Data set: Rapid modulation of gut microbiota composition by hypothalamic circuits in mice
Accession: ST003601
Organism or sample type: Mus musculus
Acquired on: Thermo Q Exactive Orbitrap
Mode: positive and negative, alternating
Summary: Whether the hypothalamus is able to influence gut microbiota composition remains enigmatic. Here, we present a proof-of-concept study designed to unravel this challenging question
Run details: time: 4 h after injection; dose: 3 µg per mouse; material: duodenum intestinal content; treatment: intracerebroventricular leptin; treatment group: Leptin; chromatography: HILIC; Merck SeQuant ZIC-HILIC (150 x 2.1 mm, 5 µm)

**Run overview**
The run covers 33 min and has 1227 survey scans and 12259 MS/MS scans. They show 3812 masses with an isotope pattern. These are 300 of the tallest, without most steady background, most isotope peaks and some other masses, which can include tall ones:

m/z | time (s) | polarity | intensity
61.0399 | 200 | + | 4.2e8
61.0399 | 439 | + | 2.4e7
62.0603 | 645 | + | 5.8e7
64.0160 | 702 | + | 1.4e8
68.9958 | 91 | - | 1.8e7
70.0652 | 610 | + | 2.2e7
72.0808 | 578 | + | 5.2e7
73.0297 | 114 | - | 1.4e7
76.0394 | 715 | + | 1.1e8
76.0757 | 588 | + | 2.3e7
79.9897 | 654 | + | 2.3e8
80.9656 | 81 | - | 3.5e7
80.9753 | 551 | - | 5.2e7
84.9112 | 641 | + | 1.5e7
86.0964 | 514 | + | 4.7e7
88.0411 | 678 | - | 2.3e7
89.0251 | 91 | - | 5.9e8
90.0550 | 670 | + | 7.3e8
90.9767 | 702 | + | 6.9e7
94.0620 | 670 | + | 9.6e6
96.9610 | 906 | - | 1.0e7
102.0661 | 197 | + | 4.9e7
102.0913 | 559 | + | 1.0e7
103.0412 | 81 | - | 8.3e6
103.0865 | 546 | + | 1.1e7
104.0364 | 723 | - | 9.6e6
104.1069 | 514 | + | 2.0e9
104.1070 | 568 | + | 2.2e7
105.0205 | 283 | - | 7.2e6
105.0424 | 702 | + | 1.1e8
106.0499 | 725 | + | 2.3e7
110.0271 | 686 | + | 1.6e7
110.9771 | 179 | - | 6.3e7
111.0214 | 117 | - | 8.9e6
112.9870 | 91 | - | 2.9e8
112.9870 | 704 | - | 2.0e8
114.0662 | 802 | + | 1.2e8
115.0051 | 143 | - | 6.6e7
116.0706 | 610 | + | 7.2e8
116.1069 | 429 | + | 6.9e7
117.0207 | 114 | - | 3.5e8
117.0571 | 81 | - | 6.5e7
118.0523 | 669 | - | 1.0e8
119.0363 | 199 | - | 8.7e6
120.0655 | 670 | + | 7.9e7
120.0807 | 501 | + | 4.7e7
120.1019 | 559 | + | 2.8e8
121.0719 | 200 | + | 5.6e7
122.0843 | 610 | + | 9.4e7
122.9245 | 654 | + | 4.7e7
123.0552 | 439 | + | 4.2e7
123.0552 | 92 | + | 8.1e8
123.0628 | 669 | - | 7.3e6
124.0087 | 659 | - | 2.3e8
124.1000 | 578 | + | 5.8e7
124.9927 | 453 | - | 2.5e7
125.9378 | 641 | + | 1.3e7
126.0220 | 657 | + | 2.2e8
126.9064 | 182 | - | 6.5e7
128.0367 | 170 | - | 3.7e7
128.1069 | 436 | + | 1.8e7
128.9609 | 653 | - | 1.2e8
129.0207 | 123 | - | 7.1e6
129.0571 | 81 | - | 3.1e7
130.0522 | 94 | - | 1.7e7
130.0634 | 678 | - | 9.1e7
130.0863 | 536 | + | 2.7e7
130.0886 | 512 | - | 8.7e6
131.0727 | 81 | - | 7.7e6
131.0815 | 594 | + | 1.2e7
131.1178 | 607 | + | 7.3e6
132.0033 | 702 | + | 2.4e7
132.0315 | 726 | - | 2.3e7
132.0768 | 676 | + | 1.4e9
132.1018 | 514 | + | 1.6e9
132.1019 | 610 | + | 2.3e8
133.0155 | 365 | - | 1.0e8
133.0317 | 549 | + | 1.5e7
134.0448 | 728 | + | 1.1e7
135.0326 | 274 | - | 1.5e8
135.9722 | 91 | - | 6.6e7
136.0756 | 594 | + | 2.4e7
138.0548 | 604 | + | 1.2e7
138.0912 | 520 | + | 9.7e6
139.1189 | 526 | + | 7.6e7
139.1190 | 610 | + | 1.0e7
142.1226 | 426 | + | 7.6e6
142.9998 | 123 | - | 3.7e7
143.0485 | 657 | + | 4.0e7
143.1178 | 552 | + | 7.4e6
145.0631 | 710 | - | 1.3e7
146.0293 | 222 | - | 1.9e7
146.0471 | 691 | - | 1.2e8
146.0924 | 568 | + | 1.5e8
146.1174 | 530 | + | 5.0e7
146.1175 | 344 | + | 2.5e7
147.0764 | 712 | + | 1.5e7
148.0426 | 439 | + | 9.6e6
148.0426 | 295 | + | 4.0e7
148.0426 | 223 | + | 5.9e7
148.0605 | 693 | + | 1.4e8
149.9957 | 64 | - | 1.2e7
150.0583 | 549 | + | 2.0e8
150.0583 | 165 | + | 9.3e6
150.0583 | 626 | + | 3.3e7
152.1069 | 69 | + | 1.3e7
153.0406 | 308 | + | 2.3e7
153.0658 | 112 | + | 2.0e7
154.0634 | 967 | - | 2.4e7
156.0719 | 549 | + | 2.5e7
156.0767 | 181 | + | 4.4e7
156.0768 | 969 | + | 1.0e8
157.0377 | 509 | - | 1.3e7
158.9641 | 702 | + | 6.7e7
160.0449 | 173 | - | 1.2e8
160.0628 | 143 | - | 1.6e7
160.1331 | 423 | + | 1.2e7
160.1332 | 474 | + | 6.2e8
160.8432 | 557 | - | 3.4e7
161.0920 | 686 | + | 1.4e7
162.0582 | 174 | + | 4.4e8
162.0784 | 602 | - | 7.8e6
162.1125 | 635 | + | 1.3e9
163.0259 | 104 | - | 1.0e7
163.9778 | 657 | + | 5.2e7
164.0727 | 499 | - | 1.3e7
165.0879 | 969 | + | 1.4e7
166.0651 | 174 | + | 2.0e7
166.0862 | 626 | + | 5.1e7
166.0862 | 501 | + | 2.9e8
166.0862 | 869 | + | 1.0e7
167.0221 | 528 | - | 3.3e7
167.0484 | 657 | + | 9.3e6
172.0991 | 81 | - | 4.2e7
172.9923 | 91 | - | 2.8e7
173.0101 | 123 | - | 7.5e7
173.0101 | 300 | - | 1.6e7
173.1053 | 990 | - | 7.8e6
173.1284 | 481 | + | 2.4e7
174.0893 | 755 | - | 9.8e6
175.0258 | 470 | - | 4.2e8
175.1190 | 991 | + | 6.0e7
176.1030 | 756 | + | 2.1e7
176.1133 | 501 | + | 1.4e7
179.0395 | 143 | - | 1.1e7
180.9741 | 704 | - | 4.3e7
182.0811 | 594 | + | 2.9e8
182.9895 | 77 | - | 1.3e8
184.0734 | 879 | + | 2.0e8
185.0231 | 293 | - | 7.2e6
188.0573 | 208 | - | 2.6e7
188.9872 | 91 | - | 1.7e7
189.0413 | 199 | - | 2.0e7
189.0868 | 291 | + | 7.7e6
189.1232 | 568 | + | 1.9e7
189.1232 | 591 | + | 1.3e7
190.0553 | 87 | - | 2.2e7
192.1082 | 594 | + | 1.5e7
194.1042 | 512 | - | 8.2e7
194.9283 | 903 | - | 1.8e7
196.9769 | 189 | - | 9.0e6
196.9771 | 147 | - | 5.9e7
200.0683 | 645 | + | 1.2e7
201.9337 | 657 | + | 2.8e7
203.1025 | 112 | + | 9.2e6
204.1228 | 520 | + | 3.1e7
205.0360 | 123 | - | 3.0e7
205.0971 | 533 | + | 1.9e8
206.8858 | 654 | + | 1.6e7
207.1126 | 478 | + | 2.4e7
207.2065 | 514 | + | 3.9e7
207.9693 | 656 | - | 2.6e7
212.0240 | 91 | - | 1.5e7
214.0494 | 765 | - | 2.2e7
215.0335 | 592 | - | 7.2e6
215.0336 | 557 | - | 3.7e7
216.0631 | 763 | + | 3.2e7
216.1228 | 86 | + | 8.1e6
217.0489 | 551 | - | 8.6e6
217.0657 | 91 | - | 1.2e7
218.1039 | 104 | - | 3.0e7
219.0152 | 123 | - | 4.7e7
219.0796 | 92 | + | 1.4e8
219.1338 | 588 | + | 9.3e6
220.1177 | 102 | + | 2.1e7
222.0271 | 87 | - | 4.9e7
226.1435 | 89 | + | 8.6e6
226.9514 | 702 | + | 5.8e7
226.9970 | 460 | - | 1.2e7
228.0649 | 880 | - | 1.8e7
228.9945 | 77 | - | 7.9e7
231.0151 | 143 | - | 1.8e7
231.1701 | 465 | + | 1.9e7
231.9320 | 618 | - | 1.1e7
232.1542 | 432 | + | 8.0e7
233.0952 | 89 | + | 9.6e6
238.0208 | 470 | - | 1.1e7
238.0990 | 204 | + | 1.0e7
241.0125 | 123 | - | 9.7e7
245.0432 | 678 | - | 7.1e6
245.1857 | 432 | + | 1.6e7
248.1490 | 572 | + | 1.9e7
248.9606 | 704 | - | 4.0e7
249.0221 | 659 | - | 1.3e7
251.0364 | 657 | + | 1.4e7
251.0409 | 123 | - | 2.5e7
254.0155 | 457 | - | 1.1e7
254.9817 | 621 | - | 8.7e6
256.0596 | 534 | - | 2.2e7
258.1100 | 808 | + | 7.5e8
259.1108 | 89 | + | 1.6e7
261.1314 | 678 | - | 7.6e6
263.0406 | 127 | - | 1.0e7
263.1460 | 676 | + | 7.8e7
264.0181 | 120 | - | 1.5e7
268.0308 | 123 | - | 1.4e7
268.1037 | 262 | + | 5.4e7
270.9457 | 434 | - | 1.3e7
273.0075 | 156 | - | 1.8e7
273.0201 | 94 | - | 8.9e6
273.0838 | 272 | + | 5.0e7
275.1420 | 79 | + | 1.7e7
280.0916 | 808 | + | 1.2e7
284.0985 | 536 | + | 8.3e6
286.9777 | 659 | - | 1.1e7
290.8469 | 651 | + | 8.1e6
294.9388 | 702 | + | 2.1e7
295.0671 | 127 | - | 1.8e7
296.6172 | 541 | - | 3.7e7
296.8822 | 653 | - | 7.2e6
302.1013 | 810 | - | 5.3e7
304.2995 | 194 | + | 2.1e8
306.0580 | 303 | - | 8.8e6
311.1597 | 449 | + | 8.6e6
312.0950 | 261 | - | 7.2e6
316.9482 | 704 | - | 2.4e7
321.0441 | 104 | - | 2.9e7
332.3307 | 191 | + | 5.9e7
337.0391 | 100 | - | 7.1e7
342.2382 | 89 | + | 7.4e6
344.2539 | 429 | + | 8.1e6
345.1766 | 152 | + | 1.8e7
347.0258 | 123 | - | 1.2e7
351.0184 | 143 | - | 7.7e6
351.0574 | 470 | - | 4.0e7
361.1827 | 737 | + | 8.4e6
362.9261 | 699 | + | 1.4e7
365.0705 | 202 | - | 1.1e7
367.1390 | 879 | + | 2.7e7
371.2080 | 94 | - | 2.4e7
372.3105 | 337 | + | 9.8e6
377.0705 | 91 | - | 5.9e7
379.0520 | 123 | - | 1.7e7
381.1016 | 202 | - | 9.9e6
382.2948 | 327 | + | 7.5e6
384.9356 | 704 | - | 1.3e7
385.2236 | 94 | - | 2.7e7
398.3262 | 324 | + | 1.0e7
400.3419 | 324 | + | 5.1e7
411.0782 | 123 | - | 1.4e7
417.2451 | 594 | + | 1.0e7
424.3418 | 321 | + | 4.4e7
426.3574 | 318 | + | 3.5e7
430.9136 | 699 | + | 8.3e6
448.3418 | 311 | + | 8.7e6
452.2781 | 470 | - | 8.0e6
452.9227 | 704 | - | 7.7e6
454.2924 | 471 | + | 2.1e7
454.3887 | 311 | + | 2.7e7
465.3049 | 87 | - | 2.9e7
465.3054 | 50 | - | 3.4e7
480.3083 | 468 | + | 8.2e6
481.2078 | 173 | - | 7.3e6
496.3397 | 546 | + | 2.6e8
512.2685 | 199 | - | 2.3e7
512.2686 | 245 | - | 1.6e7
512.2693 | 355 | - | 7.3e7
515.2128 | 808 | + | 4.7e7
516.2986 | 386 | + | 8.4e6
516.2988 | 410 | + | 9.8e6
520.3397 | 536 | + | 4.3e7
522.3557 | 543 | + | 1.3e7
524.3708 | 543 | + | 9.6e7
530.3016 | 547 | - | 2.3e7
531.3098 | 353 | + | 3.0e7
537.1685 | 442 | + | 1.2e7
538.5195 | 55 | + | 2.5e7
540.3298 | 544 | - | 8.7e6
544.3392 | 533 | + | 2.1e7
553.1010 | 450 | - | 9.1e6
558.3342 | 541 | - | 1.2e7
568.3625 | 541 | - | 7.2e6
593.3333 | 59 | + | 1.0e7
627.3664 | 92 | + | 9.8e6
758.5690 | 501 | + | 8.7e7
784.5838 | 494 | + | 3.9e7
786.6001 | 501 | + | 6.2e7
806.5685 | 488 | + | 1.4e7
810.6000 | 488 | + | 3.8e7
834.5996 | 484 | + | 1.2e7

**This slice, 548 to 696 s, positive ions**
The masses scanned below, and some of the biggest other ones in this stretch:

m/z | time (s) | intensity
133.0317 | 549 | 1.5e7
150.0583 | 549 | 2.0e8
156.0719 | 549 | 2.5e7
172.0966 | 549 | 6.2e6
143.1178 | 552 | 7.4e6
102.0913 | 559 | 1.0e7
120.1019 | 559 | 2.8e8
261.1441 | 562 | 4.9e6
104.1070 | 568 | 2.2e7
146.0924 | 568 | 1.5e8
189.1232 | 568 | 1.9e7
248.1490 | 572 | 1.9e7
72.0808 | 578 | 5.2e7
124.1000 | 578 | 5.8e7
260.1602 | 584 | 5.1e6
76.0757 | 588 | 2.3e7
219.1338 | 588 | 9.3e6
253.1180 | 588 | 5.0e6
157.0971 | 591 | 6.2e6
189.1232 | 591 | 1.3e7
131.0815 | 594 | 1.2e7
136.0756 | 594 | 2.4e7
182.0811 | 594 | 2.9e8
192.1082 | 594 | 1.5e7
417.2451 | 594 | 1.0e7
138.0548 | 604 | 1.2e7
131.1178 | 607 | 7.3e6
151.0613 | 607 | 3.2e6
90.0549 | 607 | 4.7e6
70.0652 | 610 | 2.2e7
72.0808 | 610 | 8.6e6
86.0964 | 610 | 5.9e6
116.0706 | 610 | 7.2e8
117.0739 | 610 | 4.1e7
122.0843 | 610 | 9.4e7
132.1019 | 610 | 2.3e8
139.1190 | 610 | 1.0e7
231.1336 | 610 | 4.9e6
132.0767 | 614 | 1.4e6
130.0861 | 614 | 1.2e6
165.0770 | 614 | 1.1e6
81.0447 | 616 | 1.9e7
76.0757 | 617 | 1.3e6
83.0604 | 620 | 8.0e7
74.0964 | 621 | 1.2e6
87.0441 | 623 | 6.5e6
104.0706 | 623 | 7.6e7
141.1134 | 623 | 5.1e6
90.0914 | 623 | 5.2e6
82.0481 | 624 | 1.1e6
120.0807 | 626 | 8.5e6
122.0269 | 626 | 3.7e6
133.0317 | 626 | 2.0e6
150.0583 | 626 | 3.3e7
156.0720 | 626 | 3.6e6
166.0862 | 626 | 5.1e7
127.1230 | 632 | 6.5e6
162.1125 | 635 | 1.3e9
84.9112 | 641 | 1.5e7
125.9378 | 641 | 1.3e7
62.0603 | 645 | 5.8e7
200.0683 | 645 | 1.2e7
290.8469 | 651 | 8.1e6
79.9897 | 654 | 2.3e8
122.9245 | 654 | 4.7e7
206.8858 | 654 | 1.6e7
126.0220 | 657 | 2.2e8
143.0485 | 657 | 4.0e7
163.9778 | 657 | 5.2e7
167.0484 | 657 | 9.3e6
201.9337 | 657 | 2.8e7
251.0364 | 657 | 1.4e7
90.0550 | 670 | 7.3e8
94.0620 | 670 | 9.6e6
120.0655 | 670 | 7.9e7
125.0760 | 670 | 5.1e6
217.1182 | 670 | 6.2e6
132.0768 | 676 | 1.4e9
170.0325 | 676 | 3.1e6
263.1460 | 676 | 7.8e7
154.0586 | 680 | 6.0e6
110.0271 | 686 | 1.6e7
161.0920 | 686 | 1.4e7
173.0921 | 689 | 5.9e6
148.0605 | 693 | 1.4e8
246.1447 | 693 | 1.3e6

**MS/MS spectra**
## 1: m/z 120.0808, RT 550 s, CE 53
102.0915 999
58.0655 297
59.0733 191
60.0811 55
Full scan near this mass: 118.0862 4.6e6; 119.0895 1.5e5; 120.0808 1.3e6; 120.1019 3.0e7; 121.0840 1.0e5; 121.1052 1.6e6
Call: Tentative composition C8H10N+. The call may need more than this one scan. The spectrum may be mixed.

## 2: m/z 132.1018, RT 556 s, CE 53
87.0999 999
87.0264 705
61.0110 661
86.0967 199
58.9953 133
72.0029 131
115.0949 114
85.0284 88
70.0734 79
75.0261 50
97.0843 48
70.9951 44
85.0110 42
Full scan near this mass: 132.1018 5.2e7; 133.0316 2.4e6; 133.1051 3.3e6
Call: Neutral losses: CH2O2 to 86.0967. C6H14NO2+; most likely C6H13NO2 as [M+H]+. No structure assigned. Much of the strong signal is not assigned to this ion.

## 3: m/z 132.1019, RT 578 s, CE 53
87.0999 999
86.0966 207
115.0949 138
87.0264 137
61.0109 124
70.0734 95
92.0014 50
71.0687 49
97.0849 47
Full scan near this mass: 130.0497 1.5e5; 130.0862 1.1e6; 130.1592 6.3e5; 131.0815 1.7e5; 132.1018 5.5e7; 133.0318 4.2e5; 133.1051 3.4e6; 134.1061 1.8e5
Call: Neutral losses: CH2O2 to 86.0966. Ion formula C6H14NO2+; adduct and structure open. Possibly formed in the source. Much of the strong signal is not assigned to this ion.

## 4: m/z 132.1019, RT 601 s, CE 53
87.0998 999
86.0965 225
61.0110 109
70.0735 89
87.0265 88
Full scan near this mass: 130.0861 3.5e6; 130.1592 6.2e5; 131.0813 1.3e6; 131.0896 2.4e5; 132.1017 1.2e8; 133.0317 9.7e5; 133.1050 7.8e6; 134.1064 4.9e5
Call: Neutral losses: CH2O2 to 86.0965. C6H14NO2+; most likely C6H13NO2 as [M+H]+. No structure assigned. Much of the strong signal is not assigned to this ion.

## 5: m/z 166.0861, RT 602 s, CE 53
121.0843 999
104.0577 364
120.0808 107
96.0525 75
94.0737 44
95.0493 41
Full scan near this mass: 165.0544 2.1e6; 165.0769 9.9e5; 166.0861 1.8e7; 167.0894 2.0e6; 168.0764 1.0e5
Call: Neutral losses: CH2O2 to 120.0808. Ion formula C9H12NO2+; adduct and structure open. Much of the strong signal is not assigned to this ion.

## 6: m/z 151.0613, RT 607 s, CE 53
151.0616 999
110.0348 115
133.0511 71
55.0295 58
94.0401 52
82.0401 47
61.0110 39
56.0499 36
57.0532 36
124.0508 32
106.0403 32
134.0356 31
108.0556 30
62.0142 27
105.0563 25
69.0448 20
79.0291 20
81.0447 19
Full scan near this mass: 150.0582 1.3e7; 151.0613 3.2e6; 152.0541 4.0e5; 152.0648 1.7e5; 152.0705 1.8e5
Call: Neutral losses: NH3 to 134.0356, H2O to 133.0511, HCN to 124.0508, CH3NO to 106.0403. Tentative composition C5H12NO2S+. What was isolated is the M+1 isotope of that ion.

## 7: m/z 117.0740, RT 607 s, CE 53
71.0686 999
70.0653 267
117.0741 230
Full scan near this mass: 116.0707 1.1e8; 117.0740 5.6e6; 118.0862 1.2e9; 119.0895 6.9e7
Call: Neutral losses: CH2O2 to 71.0686. Ion formula C5H10NO2+; adduct and structure open. What was isolated is the M+1 isotope of that ion.

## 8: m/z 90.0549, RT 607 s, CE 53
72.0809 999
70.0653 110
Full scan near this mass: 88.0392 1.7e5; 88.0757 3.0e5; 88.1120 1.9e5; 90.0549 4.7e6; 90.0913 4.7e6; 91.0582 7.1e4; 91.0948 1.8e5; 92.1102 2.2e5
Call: Ion formula C3H8NO2+; adduct and structure open. Much of the strong signal is not assigned to this ion. The spectrum may be mixed.

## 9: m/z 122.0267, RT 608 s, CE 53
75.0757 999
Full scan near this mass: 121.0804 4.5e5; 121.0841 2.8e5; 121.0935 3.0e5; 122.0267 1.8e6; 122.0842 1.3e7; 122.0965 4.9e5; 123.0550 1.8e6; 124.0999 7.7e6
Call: Tentative composition C3H8NO2S+. Much of the strong signal is not assigned to this ion. The spectrum may be mixed.

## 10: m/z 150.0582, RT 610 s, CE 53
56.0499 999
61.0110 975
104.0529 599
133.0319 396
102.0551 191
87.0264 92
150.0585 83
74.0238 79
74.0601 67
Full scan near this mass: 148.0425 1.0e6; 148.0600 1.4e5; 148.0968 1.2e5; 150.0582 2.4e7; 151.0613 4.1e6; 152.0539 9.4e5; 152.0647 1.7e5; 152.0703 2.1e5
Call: Methionine, C5H11NO2S, [M+H]+, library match (level 2). SMILES CSCCC(N)C(=O)O

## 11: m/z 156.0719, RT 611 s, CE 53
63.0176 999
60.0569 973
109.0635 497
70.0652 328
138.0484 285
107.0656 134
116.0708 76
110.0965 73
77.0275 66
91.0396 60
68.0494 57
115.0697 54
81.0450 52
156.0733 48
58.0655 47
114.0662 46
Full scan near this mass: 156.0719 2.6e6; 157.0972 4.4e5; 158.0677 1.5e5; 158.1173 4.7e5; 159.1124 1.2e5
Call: By mass alone: 110.0965 C7H12N+, 81.0450 C4H5N2+. Formula: undetermined. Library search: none.

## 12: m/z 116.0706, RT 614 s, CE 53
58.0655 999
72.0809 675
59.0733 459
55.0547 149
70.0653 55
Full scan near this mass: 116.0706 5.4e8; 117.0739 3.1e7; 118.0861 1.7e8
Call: Ion formula C5H10NO2+; adduct and structure open. Possibly formed in the source. Estimated probability 1.00.

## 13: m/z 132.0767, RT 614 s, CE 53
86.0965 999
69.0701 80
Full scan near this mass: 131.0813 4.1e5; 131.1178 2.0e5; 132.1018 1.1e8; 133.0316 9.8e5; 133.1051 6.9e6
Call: Ion formula C4H10N3O2+; adduct and structure open. Much of the strong signal is not assigned to this ion. The spectrum may be mixed.

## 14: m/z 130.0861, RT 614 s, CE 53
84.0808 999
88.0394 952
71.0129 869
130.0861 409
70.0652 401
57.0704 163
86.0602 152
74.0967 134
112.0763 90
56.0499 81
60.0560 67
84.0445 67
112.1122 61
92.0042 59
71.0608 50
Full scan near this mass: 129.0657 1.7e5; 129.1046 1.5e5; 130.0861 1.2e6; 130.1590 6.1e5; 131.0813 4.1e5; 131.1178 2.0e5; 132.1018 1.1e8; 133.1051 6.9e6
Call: Fragment formulas: 88.0394 C3H6NO2+, 86.0602 C4H8NO+, 84.0808 C5H10N+, 71.0129 C3H3O2+, 70.0652 C4H8N+, 57.0704 C4H9+. Ion formula C6H12NO2+; adduct and structure open. Estimated probability 1.00. Class: Carboxylic acids and derivatives. Possibly formed in the source.

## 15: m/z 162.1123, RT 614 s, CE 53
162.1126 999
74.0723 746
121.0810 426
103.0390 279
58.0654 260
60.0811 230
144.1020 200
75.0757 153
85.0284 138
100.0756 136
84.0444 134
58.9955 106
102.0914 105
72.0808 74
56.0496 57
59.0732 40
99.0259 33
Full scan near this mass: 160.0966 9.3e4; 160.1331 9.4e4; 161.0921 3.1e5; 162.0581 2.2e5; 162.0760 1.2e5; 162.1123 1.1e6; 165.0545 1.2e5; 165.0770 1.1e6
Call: Ion formula C7H16NO3+; adduct and structure open. Estimated probability 1.00.

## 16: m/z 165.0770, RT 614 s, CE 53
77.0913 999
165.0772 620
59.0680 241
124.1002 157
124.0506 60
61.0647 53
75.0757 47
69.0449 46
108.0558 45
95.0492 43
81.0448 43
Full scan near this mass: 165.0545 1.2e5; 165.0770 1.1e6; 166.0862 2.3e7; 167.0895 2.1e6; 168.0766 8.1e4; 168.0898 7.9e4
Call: C7H9N4O+; most likely C7H8N4O as [M+H]+. No structure assigned. Much of the strong signal is not assigned to this ion.

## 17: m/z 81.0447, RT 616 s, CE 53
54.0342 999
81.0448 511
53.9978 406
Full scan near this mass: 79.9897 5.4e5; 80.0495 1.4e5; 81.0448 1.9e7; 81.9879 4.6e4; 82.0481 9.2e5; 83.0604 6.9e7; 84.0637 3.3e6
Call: Neutral losses: HCN to 54.0342. C4H5N2+; most likely C4H4N2 as [M+H]+. No structure assigned. Estimated probability 0.88.
Structure candidates, most likely first:
Pyrimidine, c1cncnc1 as [M+H]+ 17%
1H-imidazol-5-ylmethanol, OCc1cnc[nH]1 as [M+H-H2O]+ 7%
Pyrazine, c1cnccn1 as [M+H]+ 3%
none of these 73%

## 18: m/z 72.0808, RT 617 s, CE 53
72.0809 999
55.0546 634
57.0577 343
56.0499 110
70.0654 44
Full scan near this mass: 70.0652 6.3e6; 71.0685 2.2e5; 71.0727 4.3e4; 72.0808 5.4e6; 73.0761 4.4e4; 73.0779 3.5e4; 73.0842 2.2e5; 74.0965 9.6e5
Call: Neutral losses: NH3 to 55.0546. Peaks explained: 56.0499 C3H6N+, 55.0546 C4H7+. C4H10N+; most likely C4H9N as [M+H]+. No structure assigned. Estimated probability 0.90.
Structure candidates, most likely first:
Pyrrolidine, C1CCNC1 as [M+H]+ 24%
1-amino-2-methylpropan-2-ol, CC(C)(O)CN as [M+H-H2O]+ 5%
none of these 71%

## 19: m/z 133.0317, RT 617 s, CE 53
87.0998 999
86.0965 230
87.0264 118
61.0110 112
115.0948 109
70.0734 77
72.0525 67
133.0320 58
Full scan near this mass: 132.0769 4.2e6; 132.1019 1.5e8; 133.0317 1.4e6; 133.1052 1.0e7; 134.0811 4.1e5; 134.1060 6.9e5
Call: Appears at about the same time as scan 10, and the two masses fit one molecule, C5H11NO2S, as [M+H]+ there and [M+H-NH3]+ here. Without that clue: Formula: undetermined. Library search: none. The spectrum may be mixed.

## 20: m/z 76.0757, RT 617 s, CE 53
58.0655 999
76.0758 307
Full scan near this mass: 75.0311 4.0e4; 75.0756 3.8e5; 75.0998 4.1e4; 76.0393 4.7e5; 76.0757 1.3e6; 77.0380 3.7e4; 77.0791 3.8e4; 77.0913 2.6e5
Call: Neutral losses: H2O to 58.0655. [M+H]+ of C3H9NO; best candidate, uncertain: 1-Amino-2-propanol, CC(O)CN. Estimated probability 0.52.
Structure candidates for C3H9NO [M+H]+, most likely first:
1-Amino-2-propanol, CC(O)CN 52%
3-Amino-1-propanol, NCCCO 10%
Alaninol, CC(N)CO 5%
none of these 33%

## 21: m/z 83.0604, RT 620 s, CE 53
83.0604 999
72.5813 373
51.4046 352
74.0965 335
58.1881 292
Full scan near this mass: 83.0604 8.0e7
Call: Ion formula C4H7N2+; adduct and structure open. This scan alone may not settle the call. Much of the strong signal is not assigned to this ion.

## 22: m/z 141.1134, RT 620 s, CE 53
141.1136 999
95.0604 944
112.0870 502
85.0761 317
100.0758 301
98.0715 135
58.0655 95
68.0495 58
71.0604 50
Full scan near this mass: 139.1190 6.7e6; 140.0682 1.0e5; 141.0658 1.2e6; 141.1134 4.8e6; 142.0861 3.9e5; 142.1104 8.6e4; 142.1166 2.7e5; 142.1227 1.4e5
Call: Peaks explained: 112.0870 C5H10N3+, 95.0604 C5H7N2+. [M+H]+ of C6H12N4, probably Methenamine, C1N2CN3CN1CN(C2)C3. Estimated probability 0.83.
Structure candidates for C6H12N4 [M+H]+, most likely first:
Methenamine, C1N2CN3CN1CN(C2)C3 83%
none of these 17%

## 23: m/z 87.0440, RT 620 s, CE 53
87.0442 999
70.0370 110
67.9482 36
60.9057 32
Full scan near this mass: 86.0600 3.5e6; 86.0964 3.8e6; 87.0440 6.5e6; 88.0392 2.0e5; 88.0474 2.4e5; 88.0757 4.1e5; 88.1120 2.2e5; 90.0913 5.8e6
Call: Tentative composition C4H7O2+.

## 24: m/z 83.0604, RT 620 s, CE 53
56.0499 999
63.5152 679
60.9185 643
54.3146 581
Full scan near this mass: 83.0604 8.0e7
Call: Neutral losses: HCN to 56.0499. Ion formula C4H7N2+; adduct and structure open. Much of the strong signal is not assigned to this ion.

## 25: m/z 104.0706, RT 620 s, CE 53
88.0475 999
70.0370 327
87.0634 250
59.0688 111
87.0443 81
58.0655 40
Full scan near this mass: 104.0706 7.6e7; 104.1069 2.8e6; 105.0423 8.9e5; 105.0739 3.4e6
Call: Ion formula C4H10NO2+; adduct and structure open. Much of the strong signal is not assigned to this ion.

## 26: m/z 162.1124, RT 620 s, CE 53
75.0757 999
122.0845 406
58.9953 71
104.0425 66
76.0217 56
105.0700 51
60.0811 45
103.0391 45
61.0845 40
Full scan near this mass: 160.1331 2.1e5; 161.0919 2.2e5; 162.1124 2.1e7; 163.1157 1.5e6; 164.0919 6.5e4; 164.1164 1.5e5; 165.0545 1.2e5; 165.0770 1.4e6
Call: Ion formula C7H16NO3+; adduct and structure open. Much of the strong signal is not assigned to this ion.

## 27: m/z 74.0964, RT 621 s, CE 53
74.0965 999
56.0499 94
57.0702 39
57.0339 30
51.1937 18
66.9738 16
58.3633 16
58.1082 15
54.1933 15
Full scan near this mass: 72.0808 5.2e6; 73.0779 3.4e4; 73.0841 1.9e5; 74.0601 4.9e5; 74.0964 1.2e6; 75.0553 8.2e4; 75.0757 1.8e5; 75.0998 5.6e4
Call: Neutral losses: NH3 to 57.0702. Ion formula C4H12N+; adduct and structure open.

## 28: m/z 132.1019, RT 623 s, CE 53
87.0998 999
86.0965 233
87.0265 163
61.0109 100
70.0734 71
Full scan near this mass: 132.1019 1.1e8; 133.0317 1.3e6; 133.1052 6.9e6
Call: Neutral losses: CH2O2 to 86.0965. C6H14NO2+; most likely C6H13NO2 as [M+H]+. No structure assigned. Much of the strong signal is not assigned to this ion.

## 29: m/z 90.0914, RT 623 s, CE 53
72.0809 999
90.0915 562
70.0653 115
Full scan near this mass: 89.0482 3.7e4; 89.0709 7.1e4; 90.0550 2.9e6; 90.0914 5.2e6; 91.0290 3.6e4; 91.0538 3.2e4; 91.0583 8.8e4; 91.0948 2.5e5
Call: Neutral losses: H2O to 72.0809. [M+H]+ of C4H11NO, probably Dimethylethanolamine, CN(C)CCO. Estimated probability 0.77.
Structure candidates for C4H11NO [M+H]+, most likely first:
Dimethylethanolamine, CN(C)CCO 77%
none of these 23%

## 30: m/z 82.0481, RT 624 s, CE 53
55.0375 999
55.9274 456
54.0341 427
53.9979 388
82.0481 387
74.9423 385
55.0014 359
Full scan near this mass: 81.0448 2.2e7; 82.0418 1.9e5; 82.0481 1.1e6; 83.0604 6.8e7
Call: Neutral losses: HCN to 55.0375. Ion formula C4H5N2+; adduct and structure open. What was isolated is the M+1 isotope of that ion.

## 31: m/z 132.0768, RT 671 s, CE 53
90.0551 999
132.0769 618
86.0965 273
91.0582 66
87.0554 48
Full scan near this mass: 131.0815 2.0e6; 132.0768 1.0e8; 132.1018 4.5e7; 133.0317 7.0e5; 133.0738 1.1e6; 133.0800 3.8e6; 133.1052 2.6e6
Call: Peaks explained: 90.0551 C3H8NO2+, 87.0554 C3H7N2O+. C4H9N3O2, seen as [M+H]+. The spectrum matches Creatine, CN(CC(=O)O)C(=N)N (MSI level 2).

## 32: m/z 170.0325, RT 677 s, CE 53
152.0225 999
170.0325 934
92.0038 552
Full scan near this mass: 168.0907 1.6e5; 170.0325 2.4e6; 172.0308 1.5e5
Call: Elutes with scan 31, and together they fit one molecule, C4H9N3O2, as [M+H]+ there and [M+K]+ here. Neutral losses: H2O to 152.0225. [M+K]+ of C4H9N3O2, probably Creatine, CN(CC(=O)O)C(=N)N. Estimated probability 0.83. Class: Carboxylic acids and derivatives. This ion alone may not settle the call.

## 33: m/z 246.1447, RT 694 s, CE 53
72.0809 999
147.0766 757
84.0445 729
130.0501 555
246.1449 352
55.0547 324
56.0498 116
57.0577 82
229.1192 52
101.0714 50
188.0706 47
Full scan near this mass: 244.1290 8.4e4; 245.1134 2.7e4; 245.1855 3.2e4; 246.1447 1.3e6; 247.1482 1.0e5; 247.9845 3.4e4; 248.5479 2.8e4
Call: [M+H]+ of C10H19N3O4; a weak lead is H-Val-Gln-OH, CC(C)C(N)C(=O)NC(CCC(N)=O)C(=O)O or something close to it. Estimated probability 0.61.

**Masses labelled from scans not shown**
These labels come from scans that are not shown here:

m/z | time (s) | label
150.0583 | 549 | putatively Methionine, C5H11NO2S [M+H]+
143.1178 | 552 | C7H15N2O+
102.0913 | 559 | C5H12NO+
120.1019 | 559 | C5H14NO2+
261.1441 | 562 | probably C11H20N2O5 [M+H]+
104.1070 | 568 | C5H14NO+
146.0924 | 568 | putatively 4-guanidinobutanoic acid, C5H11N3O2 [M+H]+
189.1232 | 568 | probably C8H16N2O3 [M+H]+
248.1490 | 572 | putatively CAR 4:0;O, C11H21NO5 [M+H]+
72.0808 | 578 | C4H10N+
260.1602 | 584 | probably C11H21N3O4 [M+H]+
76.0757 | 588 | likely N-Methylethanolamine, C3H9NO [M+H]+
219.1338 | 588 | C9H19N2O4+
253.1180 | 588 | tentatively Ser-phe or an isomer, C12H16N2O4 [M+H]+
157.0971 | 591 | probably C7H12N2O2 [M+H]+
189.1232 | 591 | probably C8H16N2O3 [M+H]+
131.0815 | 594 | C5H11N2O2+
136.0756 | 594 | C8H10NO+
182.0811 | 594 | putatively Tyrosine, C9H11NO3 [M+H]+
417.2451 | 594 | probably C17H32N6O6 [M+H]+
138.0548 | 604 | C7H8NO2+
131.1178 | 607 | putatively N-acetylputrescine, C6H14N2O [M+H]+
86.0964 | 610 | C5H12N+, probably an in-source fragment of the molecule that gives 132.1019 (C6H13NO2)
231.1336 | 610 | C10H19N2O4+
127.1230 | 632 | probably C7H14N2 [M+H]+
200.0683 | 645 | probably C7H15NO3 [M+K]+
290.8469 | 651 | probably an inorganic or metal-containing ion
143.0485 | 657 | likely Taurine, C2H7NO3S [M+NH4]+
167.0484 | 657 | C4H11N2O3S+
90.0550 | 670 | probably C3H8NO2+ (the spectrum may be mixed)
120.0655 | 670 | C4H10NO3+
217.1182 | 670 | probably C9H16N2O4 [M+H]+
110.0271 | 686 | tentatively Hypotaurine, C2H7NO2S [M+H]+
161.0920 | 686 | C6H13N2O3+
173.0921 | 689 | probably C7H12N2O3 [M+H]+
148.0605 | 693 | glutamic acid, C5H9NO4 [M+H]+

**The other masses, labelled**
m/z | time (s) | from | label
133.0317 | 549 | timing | probably [M+H-NH3]+ of the molecule that gives 150.0583 (putatively Methionine)
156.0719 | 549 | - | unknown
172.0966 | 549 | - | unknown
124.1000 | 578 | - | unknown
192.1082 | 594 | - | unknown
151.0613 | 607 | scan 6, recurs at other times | perhaps an isotope peak of C5H12NO2S+ (perhaps background, or a peak's tail)
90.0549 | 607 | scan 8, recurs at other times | probably C3H8NO2+ (the spectrum may be mixed) (perhaps background, or a peak's tail)
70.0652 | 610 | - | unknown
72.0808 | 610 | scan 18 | probably C4H9N [M+H]+
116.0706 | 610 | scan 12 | C5H10NO2+
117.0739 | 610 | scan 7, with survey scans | probably an isotope peak of 116.0706
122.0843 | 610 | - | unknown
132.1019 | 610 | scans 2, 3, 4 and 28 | probably C6H13NO2 [M+H]+ (the spectrum may be mixed)
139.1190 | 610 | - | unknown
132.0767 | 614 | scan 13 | probably C4H10N3O2+ (the spectrum may be mixed)
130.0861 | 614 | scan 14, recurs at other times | C6H12NO2+ (perhaps background, or a peak's tail)
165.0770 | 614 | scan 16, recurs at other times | probably C7H8N4O [M+H]+ (the spectrum may be mixed) (perhaps background, or a peak's tail)
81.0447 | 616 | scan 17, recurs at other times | probably C4H4N2 [M+H]+ (perhaps background, or a peak's tail)
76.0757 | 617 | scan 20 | tentatively 1-Amino-2-propanol, C3H9NO [M+H]+
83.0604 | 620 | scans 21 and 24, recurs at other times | probably C4H7N2+ (the spectrum may be mixed) (perhaps background, or a peak's tail)
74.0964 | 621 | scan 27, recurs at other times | probably C4H12N+ (perhaps background, or a peak's tail)
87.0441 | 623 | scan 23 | tentatively C4H7O2+
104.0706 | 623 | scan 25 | probably C4H10NO2+ (the spectrum may be mixed)
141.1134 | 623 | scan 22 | likely Methenamine, C6H12N4 [M+H]+, usually a lab contaminant
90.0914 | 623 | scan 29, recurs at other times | likely Dimethylethanolamine, C4H11NO [M+H]+ (perhaps background, or a peak's tail)
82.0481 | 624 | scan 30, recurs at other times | perhaps an isotope peak of C4H5N2+ (perhaps background, or a peak's tail)
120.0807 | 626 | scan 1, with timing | C8H10N+, probably an in-source fragment of the molecule that gives 166.0862 (C9H12NO2+)
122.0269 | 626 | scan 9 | tentatively C3H8NO2S+ (the spectrum may be mixed)
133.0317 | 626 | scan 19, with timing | probably [M+H-NH3]+ of the molecule that gives 150.0583 (putatively Methionine)
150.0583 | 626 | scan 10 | putatively Methionine, C5H11NO2S [M+H]+
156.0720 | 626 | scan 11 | unknown
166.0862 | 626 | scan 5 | probably C9H12NO2+ (the spectrum may be mixed)
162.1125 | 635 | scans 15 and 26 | C7H16NO3+
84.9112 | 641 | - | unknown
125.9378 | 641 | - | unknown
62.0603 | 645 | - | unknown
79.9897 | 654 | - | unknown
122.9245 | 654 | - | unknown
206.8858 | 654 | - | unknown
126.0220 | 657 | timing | probably [M+H]+ of the molecule that gives 143.0485 (likely Taurine)
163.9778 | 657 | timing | probably [M+K]+ of the molecule that gives 143.0485 (likely Taurine)
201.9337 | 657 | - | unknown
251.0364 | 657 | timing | probably [2M+H]+ of the molecule that gives 143.0485 (likely Taurine)
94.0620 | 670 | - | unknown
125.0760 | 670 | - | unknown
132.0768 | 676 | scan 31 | putatively Creatine, C4H9N3O2 [M+H]+
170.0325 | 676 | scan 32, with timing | probably [M+K]+ of the molecule that gives 132.0768 (putatively Creatine)
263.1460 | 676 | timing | probably [2M+H]+ of the molecule that gives 132.0768 (putatively Creatine)
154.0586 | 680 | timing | probably [M+Na]+ of the molecule that gives 132.0768 (putatively Creatine)
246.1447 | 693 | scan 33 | tentatively H-Val-Gln-OH or an isomer, C10H19N3O4 [M+H]+

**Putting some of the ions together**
- At 549 s, 2 masses probably come from one molecule, putatively Methionine (C5H11NO2S): 150.0583 [M+H]+ and 133.0317 [M+H-NH3]+.
- At 610 s, 2 masses probably come from one molecule, C6H13NO2: 132.1019 [M+H]+ and 86.0964 fragment.
- At 626 s, 2 masses probably come from one molecule, putatively Methionine (C5H11NO2S): 150.0583 [M+H]+ and 133.0317 [M+H-NH3]+.
- At 657 s, 4 masses probably come from one molecule, likely Taurine (C2H7NO3S): 143.0485 [M+NH4]+, 126.0220 [M+H]+, 163.9778 [M+K]+ and 251.0364 [2M+H]+.
- At 676 s, 4 masses probably come from one molecule, putatively Creatine (C4H9N3O2): 132.0768 [M+H]+, 154.0586 [M+Na]+, 170.0325 [M+K]+ and 263.1460 [2M+H]+.